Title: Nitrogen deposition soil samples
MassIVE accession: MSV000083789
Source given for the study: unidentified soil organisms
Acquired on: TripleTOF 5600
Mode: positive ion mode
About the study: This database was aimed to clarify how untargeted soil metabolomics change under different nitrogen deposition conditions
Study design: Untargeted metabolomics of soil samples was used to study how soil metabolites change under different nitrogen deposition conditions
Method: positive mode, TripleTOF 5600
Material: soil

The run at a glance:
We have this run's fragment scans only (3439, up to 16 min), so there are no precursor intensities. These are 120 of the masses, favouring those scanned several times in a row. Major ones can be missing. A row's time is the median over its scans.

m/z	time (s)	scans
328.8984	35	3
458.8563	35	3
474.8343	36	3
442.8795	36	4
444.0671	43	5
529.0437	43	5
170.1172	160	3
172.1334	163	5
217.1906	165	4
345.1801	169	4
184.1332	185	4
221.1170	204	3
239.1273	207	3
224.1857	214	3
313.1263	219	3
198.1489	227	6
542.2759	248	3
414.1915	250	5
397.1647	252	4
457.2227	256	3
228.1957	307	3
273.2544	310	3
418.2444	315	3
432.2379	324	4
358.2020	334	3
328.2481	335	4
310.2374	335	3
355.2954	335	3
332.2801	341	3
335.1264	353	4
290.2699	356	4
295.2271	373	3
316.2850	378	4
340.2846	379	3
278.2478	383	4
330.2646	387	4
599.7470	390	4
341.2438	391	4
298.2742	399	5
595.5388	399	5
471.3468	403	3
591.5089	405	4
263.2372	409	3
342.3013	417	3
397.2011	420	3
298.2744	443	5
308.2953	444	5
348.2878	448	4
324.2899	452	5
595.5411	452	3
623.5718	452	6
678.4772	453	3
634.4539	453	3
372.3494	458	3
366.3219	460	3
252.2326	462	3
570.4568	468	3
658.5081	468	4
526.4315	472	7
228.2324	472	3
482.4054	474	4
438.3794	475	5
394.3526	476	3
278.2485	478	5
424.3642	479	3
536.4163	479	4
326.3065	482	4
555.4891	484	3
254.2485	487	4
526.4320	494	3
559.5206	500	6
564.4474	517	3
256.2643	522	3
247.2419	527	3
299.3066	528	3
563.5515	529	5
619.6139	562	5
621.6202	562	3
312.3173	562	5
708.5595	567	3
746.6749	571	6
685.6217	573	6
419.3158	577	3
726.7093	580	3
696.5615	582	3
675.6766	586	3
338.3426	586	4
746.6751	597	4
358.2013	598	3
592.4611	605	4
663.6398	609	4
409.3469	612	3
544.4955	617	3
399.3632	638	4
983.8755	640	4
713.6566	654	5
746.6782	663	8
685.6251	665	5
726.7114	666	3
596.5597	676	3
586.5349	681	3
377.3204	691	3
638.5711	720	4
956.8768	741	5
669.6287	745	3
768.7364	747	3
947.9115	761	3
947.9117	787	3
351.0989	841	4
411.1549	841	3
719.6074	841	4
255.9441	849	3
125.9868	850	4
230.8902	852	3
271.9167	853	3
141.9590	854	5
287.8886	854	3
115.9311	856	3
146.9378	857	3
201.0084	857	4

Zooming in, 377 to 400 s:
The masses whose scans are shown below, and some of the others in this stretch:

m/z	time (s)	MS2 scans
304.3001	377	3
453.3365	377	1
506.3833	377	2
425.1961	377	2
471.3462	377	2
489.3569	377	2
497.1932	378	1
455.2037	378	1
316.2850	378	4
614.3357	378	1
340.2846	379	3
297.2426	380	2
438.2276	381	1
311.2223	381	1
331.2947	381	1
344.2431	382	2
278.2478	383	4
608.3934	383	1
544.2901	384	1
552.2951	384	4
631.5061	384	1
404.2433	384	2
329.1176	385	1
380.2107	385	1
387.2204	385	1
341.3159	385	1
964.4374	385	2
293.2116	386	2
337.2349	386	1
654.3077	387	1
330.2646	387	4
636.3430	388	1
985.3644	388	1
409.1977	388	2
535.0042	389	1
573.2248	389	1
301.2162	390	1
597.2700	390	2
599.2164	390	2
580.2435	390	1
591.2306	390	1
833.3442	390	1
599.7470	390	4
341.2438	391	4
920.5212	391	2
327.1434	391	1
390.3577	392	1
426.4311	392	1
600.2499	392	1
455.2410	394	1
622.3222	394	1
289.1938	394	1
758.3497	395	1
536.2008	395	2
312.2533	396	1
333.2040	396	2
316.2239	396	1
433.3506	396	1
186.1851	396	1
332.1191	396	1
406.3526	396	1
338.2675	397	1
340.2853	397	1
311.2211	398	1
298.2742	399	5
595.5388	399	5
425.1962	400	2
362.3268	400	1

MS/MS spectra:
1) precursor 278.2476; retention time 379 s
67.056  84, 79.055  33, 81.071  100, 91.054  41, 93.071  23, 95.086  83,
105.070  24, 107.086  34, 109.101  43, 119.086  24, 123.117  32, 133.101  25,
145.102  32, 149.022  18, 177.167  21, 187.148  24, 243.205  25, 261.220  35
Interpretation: Composition C18H32NO+; not identified further. (p = 0.98).
Peaks: 67.056 = C5H7+ | 79.055 = C6H7+ (loss of C12H25NO) | 81.071 = C6H9+ (loss of C12H23NO) | 91.054 = C7H7+ (loss of C11H25NO) | 93.071 = C7H9+ (loss of C11H23NO) | 95.086 = C7H11+ (loss of C11H21NO) | 105.070 = C8H9+ (loss of C10H23NO) | 107.086 = C8H11+ (loss of C10H21NO) | 109.101 = C8H13+ (loss of C10H19NO) | 119.086 = C9H11+ (loss of C9H21NO) | 123.117 = C9H15+ (loss of C9H17NO) | 133.101 = C10H13+ (loss of C8H19NO) | 145.102 = C11H13+ | 261.220 = C18H29O+ (loss of NH3)

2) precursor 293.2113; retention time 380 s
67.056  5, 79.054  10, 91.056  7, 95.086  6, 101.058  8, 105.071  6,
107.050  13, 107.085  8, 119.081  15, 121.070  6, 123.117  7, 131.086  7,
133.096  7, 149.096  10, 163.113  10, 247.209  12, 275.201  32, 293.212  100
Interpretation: Composition C18H29O3+; not identified further. (p = 0.99).
Ranked candidates for C18H28O3 [M+H]+: FA 18:4+1O, CCC=CCC1C(=O)C=CC1CCCCCCCC(=O)O: 0.17 | other: 0.83
Peaks: 67.056 = C5H7+ | 79.054 = C6H7+ | 91.056 = C7H7+ | 95.086 = C7H11+ (loss of C11H18O3) | 105.071 = C8H9+ (loss of C10H20O3) | 107.050 = C7H7O+ (loss of C11H22O2) | 107.085 = C8H11+ (loss of C10H18O3) | 123.117 = C9H15+ (loss of C9H14O3) | 131.086 = C10H11+ (loss of C8H18O3) | 149.096 = C10H13O+ (loss of C8H16O2) | 163.113 = C11H15O+ (loss of C7H14O2) | 275.201 = C18H27O2+ (loss of H2O) | 293.212 = C18H29O3+ precursor

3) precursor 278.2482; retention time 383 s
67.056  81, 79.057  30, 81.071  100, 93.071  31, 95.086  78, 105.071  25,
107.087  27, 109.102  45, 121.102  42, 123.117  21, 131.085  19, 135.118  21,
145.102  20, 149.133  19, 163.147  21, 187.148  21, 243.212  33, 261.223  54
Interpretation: Composition C18H32NO+; not identified further. (p = 0.98).
Peaks: 81.071 = C6H9+ (loss of C12H23NO) | 93.071 = C7H9+ (loss of C11H23NO) | 95.086 = C7H11+ (loss of C11H21NO) | 105.071 = C8H9+ (loss of C10H23NO) | 107.087 = C8H11+ (loss of C10H21NO) | 109.102 = C8H13+ (loss of C10H19NO) | 121.102 = C9H13+ (loss of C9H19NO) | 123.117 = C9H15+ (loss of C9H17NO) | 131.085 = C10H11+ | 135.118 = C10H15+ (loss of C8H17NO) | 145.102 = C11H13+ | 149.133 = C11H17+ (loss of C7H15NO) | 163.147 = C12H19+ (loss of C6H13NO) | 243.212 = C18H27+ (loss of H2O + NH3) | 261.223 = C18H29O+ (loss of NH3)

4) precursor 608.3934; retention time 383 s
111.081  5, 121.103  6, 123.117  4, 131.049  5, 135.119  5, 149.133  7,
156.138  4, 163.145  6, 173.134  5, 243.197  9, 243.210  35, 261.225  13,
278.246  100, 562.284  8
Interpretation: By mass alone: 149.133 C11H17+, 135.119 C10H15+, 121.103 C9H13+. Formula: undetermined. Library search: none.

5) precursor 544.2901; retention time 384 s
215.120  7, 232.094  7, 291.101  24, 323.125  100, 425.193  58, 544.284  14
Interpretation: C30H42NO8+; most likely C30H38O8 as [M+NH4]+. No structure assigned.

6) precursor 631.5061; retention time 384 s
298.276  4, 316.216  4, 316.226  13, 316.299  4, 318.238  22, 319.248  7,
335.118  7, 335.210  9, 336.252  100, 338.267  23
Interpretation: Formula candidates: C38H67N2O5+, score 0.09. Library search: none.

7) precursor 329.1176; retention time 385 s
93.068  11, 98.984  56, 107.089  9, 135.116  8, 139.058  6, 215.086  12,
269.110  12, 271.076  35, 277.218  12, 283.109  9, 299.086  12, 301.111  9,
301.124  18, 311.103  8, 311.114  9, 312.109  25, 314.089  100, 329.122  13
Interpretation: Tentative composition C22H17O3+. A better scan would help confirm this. Much of the strong signal is not assigned to this ion.

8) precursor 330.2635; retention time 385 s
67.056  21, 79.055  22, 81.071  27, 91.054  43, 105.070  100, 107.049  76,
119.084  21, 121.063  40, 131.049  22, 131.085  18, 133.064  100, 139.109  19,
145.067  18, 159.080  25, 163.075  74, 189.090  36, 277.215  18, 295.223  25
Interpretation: Tentative composition C18H36NO4+. (p = 0.77).
Peaks: 67.056 = C5H7+ | 79.055 = C6H7+ | 81.071 = C6H9+ | 91.054 = C7H7+ | 105.070 = C8H9+ | 107.049 = C7H7O+ | 119.084 = C9H11+ | 131.049 = C9H7O+ | 131.085 = C10H11+ | 133.064 = C9H9O+ | 159.080 = C11H11O+ | 163.075 = C10H11O2+ | 277.215 = C18H29O2+ (loss of 2 H2O + NH3)

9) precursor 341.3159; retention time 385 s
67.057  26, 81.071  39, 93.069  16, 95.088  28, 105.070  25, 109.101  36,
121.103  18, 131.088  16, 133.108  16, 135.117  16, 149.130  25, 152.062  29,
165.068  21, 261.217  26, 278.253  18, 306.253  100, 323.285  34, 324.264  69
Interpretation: By mass alone: 121.103 C9H13+, 81.071 C6H9+. Formula: undetermined. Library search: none.

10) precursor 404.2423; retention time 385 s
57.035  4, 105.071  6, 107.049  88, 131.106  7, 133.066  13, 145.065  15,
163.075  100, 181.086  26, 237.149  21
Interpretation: Composition C23H34NO5+; not identified further. (p = 0.98).
Peaks: 57.035 = C3H5O+ | 105.071 = C8H9+ | 107.049 = C7H7O+ | 131.106 = C7H15O2+ | 133.066 = C9H9O+ | 145.065 = C10H9O+ | 163.075 = C10H11O2+ | 181.086 = C10H13O3+ | 237.149 = C14H21O3+ (loss of C9H13NO2)

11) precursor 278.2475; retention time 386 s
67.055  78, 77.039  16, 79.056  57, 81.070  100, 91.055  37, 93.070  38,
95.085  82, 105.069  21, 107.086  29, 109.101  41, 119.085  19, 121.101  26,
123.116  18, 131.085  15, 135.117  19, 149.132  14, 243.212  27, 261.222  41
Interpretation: Composition C18H32NO+; not identified further. (p = 0.98).
Peaks: 67.055 = C5H7+ | 77.039 = C6H5+ | 81.070 = C6H9+ (loss of C12H23NO) | 91.055 = C7H7+ (loss of C11H25NO) | 93.070 = C7H9+ (loss of C11H23NO) | 95.085 = C7H11+ (loss of C11H21NO) | 105.069 = C8H9+ (loss of C10H23NO) | 107.086 = C8H11+ (loss of C10H21NO) | 109.101 = C8H13+ (loss of C10H19NO) | 119.085 = C9H11+ (loss of C9H21NO) | 121.101 = C9H13+ (loss of C9H19NO) | 123.116 = C9H15+ (loss of C9H17NO) | 131.085 = C10H11+ | 135.117 = C10H15+ (loss of C8H17NO) | 149.132 = C11H17+ (loss of C7H15NO) | 243.212 = C18H27+ (loss of H2O + NH3) | 261.222 = C18H29O+ (loss of NH3)

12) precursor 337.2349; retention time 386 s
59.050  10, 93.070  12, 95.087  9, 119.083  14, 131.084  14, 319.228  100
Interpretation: Formula candidates: C20H33O4+, score 0.63; C18H34NaO4+, score 0.23. If right, neutral C20H32O4, [M+H]+. If C20H33O4+: fragments: 319.228 C20H31O3+, 95.087 C7H11+, 93.070 C7H9+, 59.050 C3H7O+. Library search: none.

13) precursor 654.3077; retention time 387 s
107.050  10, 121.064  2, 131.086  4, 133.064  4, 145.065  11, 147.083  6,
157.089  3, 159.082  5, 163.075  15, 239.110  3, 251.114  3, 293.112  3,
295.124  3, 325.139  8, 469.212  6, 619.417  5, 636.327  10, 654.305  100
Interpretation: Tentative composition C39H44NO8+. A better scan would help confirm this. (p = 0.76).
Peaks: 107.050 = C7H7O+ | 121.064 = C8H9O+ | 131.086 = C10H11+ | 133.064 = C9H9O+ | 145.065 = C10H9O+ | 159.082 = C11H11O+ | 163.075 = C10H11O2+ | 251.114 = C10H19O7+ | 654.305 = C39H44NO8+ precursor

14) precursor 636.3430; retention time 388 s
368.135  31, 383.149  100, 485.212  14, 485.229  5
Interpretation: Formula candidates: C30H56NO9P2+, score 0.09. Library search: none.

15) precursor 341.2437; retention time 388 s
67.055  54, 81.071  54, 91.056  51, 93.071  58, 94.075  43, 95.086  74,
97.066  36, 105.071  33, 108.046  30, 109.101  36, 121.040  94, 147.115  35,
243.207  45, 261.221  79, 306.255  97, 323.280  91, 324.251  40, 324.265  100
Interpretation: Tentative composition C18H33N2O4+. A better scan would help confirm this.

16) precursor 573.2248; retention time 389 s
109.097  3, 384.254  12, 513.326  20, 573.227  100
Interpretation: Tentative composition C32H38KO7+. This ion alone may not settle the call.

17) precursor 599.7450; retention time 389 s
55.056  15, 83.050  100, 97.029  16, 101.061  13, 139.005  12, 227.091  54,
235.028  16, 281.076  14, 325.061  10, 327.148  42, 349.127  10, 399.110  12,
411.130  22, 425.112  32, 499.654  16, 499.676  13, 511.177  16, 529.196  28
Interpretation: By mass alone: 101.061 C5H9O2+, 55.056 C4H7+. Formula: undetermined. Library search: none.

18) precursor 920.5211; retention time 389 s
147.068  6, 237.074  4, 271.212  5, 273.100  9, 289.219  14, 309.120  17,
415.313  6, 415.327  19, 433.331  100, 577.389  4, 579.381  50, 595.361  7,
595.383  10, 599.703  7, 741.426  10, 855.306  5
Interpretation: C45H78NO18+; most likely C45H74O18 as [M+NH4]+. No structure assigned. (p = 0.81).
Peaks: 273.100 = C12H17O7+ | 289.219 = C19H29O2+ | 309.120 = C12H21O9+ | 433.331 = C27H45O4+ | 579.381 = C29H55O11+ | 595.383 = C33H55O9+

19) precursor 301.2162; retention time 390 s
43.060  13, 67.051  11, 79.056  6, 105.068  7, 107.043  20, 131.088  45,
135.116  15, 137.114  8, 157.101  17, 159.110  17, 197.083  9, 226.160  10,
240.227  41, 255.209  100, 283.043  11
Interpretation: C20H29O2+; most likely C20H28O2 as [M+H]+. No structure assigned.

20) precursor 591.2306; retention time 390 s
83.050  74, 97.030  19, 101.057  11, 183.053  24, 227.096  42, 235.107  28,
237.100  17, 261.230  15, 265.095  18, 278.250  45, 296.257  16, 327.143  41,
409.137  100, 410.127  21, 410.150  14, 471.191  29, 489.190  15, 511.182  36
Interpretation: By mass alone: 97.030 C5H5O2+. Formula: undetermined. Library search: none.

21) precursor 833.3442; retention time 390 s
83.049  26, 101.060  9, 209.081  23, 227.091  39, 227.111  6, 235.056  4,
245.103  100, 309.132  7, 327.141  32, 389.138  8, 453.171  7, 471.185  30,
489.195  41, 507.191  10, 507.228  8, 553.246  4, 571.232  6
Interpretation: Tentative composition C38H57O20+. (p = 0.79).
Peaks: 83.049 = C5H7O+ | 101.060 = C5H9O2+ | 209.081 = C11H13O4+ | 227.091 = C11H15O5+ | 227.111 = C8H19O7+ | 245.103 = C11H17O6+ | 309.132 = C16H21O6+ | 327.141 = C23H19O2+ | 389.138 = C24H21O5+ | 453.171 = C29H25O5+ | 471.185 = C22H31O11+ | 489.195 = C22H33O12+ | 553.246 = C24H41O14+

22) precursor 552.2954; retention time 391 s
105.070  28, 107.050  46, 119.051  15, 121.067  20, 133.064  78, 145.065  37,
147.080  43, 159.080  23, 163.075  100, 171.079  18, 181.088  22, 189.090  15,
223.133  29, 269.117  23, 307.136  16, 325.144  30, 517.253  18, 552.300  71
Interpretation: Tentative composition C32H42NO7+. (p = 0.80).
Peaks: 105.070 = C8H9+ | 107.050 = C7H7O+ | 133.064 = C9H9O+ | 145.065 = C10H9O+ | 147.080 = C10H11O+ | 159.080 = C11H11O+ | 163.075 = C10H11O2+ | 181.088 = C10H13O3+ | 189.090 = C12H13O2+ | 223.133 = C13H19O3+ | 269.117 = C17H17O3+ | 307.136 = C20H19O3+ | 325.144 = C20H21O4+ | 552.300 = C32H42NO7+ precursor

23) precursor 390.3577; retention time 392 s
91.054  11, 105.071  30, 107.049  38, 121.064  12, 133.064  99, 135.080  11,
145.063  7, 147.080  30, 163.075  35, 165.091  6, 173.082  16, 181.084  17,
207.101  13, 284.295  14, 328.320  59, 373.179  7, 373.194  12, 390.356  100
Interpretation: Tentative composition C22H48NO4+.

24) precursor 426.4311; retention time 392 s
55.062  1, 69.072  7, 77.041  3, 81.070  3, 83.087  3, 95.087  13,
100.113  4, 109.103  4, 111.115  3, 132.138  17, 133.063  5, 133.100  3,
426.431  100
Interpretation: Tentative composition C27H56NO2+. (p = 0.86).
Peaks: 69.072 = C5H9+ | 81.070 = C6H9+ | 83.087 = C6H11+ | 95.087 = C7H11+ | 100.113 = C6H14N+ | 132.138 = C7H18NO+ | 133.100 = C10H13+ | 426.431 = C27H56NO2+ precursor

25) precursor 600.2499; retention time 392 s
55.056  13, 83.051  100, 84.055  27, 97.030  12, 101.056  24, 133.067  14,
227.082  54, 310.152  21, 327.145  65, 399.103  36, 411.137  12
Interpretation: By mass alone: 83.051 C5H7O+, 55.056 C4H7+. Formula: undetermined. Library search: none.

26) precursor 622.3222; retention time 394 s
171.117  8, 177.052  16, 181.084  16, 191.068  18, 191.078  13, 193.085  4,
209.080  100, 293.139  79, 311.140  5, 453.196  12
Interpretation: [M+NH4]+ of C32H44O11; a weak lead is COc1cc(C(O)C(COC(=O)CC(C)C)Oc2c(OC)cc(C=CCOC(=O)CC(C)C)cc2OC)cc(OC)c1O or something close to it. (p = 0.50).
Ranked candidates for C32H44O11 [M+NH4]+: COc1cc(C(O)C(COC(=O)CC(C)C)Oc2c(OC)cc(C=CCOC(=O)CC(C)C)cc2OC)cc(OC)c1O: 0.34 | COc1cc(C(OC(=O)CC(C)C)C(C)Oc2c(OC)cc(C(O)C(C)OC(=O)CC(C)C)cc2OC)cc2c1OCO2 (in silico): 0.03 | other: 0.63
Peaks: 171.117 = C13H15+ | 209.080 = C11H13O4+ | 293.139 = C16H21O5+

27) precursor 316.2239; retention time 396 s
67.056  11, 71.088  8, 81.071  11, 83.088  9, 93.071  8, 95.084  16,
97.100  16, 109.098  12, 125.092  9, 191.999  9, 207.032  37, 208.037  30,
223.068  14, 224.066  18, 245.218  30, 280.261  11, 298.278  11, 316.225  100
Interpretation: Tentative composition C18H31NNaO2+. This ion alone may not settle the call. Much of the strong signal is not assigned to this ion.

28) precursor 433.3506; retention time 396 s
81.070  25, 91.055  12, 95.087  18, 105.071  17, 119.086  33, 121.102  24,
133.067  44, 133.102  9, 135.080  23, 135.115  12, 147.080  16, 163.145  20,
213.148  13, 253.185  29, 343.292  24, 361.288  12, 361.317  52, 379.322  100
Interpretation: Tentative composition C24H49O6+. A better scan would help confirm this. (p = 0.71).
Ranked candidates for C24H48O6 [M+H]+: Tetrasclerol F, CCCCCCCCCC(O)C(O)CCC(O)C(O)CCCCCCCCC(=O)O: 0.13 | other: 0.87
Peaks: 81.070 = C6H9+ | 91.055 = C7H7+ | 95.087 = C7H11+ | 105.071 = C8H9+ | 119.086 = C9H11+ | 121.102 = C9H13+ | 133.067 = C9H9O+ | 133.102 = C10H13+ | 135.080 = C9H11O+ | 147.080 = C10H11O+ | 213.148 = C12H21O3+ | 379.322 = C24H43O3+ (loss of 3 H2O)

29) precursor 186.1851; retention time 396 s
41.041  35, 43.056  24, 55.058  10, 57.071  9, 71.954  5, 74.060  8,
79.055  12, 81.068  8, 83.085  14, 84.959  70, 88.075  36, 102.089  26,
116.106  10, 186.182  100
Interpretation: By mass alone: 88.075 C4H10NO+, 83.085 C6H11+, 74.060 C3H8NO+, 57.071 C4H9+. Formula: undetermined. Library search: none.

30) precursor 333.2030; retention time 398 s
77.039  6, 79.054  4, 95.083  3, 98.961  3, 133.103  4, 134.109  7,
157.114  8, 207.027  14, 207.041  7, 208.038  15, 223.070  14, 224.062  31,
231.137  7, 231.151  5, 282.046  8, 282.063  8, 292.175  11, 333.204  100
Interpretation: Composition C18H30NaO4+; not identified further. This ion alone may not settle the call.

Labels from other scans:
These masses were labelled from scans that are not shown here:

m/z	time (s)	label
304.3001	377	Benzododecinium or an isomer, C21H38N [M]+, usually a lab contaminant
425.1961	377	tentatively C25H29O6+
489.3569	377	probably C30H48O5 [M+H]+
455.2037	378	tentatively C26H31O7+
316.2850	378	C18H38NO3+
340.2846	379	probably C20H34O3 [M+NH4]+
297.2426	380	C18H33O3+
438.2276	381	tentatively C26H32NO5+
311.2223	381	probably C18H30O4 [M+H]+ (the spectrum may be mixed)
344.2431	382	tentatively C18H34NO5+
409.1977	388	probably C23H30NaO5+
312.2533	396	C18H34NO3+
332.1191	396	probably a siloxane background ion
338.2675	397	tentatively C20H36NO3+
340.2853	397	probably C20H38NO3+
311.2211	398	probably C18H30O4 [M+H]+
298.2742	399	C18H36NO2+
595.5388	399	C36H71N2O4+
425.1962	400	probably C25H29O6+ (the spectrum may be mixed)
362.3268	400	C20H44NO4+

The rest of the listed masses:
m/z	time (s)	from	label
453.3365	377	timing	probably [M+H-2H2O]+ of the molecule that gives 489.3569 (C30H48O5)
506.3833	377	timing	probably [M+NH4]+ of the molecule that gives 489.3569 (C30H48O5)
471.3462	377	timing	probably [M+H-H2O]+ of the molecule that gives 489.3569 (C30H48O5)
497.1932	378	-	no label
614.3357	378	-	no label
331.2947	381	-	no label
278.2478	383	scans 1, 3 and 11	C18H32NO+
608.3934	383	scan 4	no label
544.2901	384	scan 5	probably C30H38O8 [M+NH4]+
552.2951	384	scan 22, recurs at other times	tentatively C32H42NO7+ (perhaps background, or a peak's tail)
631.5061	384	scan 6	no label
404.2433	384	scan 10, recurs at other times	C23H34NO5+ (perhaps background, or a peak's tail)
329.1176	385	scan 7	tentatively C22H17O3+ (the spectrum may be mixed)
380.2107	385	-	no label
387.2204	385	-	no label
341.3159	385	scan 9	no label
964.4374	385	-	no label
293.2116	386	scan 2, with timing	probably [M+H-H2O]+ of the molecule that gives 311.2223 (C18H30O4)
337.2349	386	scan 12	no label
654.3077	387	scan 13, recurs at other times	tentatively C39H44NO8+ (perhaps background, or a peak's tail)
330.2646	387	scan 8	tentatively C18H36NO4+
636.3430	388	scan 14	no label
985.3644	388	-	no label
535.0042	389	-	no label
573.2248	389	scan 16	tentatively C32H38KO7+
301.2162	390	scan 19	probably C20H28O2 [M+H]+
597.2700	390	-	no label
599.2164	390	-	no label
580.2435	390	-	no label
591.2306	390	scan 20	no label
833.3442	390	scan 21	tentatively C38H57O20+
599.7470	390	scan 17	no label
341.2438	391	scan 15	tentatively C18H33N2O4+
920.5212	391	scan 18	probably C45H74O18 [M+NH4]+
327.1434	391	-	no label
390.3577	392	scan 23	tentatively C22H48NO4+
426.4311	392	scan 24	tentatively C27H56NO2+
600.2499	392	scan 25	no label
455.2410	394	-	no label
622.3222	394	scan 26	tentatively COc1cc(C(O)C(COC(=O)CC(C)C)Oc2c(OC)cc(C=CCOC(=O)CC(C)C)cc2OC)cc(OC)c1O or an isomer, C32H44O11 [M+NH4]+
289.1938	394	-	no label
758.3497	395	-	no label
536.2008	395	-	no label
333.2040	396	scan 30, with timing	probably [M+Na]+ of the molecule that gives 311.2211 (C18H30O4)
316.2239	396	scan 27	tentatively C18H31NNaO2+ (the spectrum may be mixed)
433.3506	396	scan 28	tentatively C24H49O6+
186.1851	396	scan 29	no label
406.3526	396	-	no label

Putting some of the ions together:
- At 377 s, 4 masses probably come from one molecule, C30H48O5: 489.3569 [M+H]+, 506.3833 [M+NH4]+, 471.3462 [M+H-H2O]+ and 453.3365 [M+H-2H2O]+.
- At 381 s, 2 masses probably come from one molecule, C18H30O4: 311.2223 [M+H]+ and 293.2116 [M+H-H2O]+.
- At 398 s, 2 masses probably come from one molecule, C18H30O4: 311.2211 [M+H]+ and 333.2040 [M+Na]+.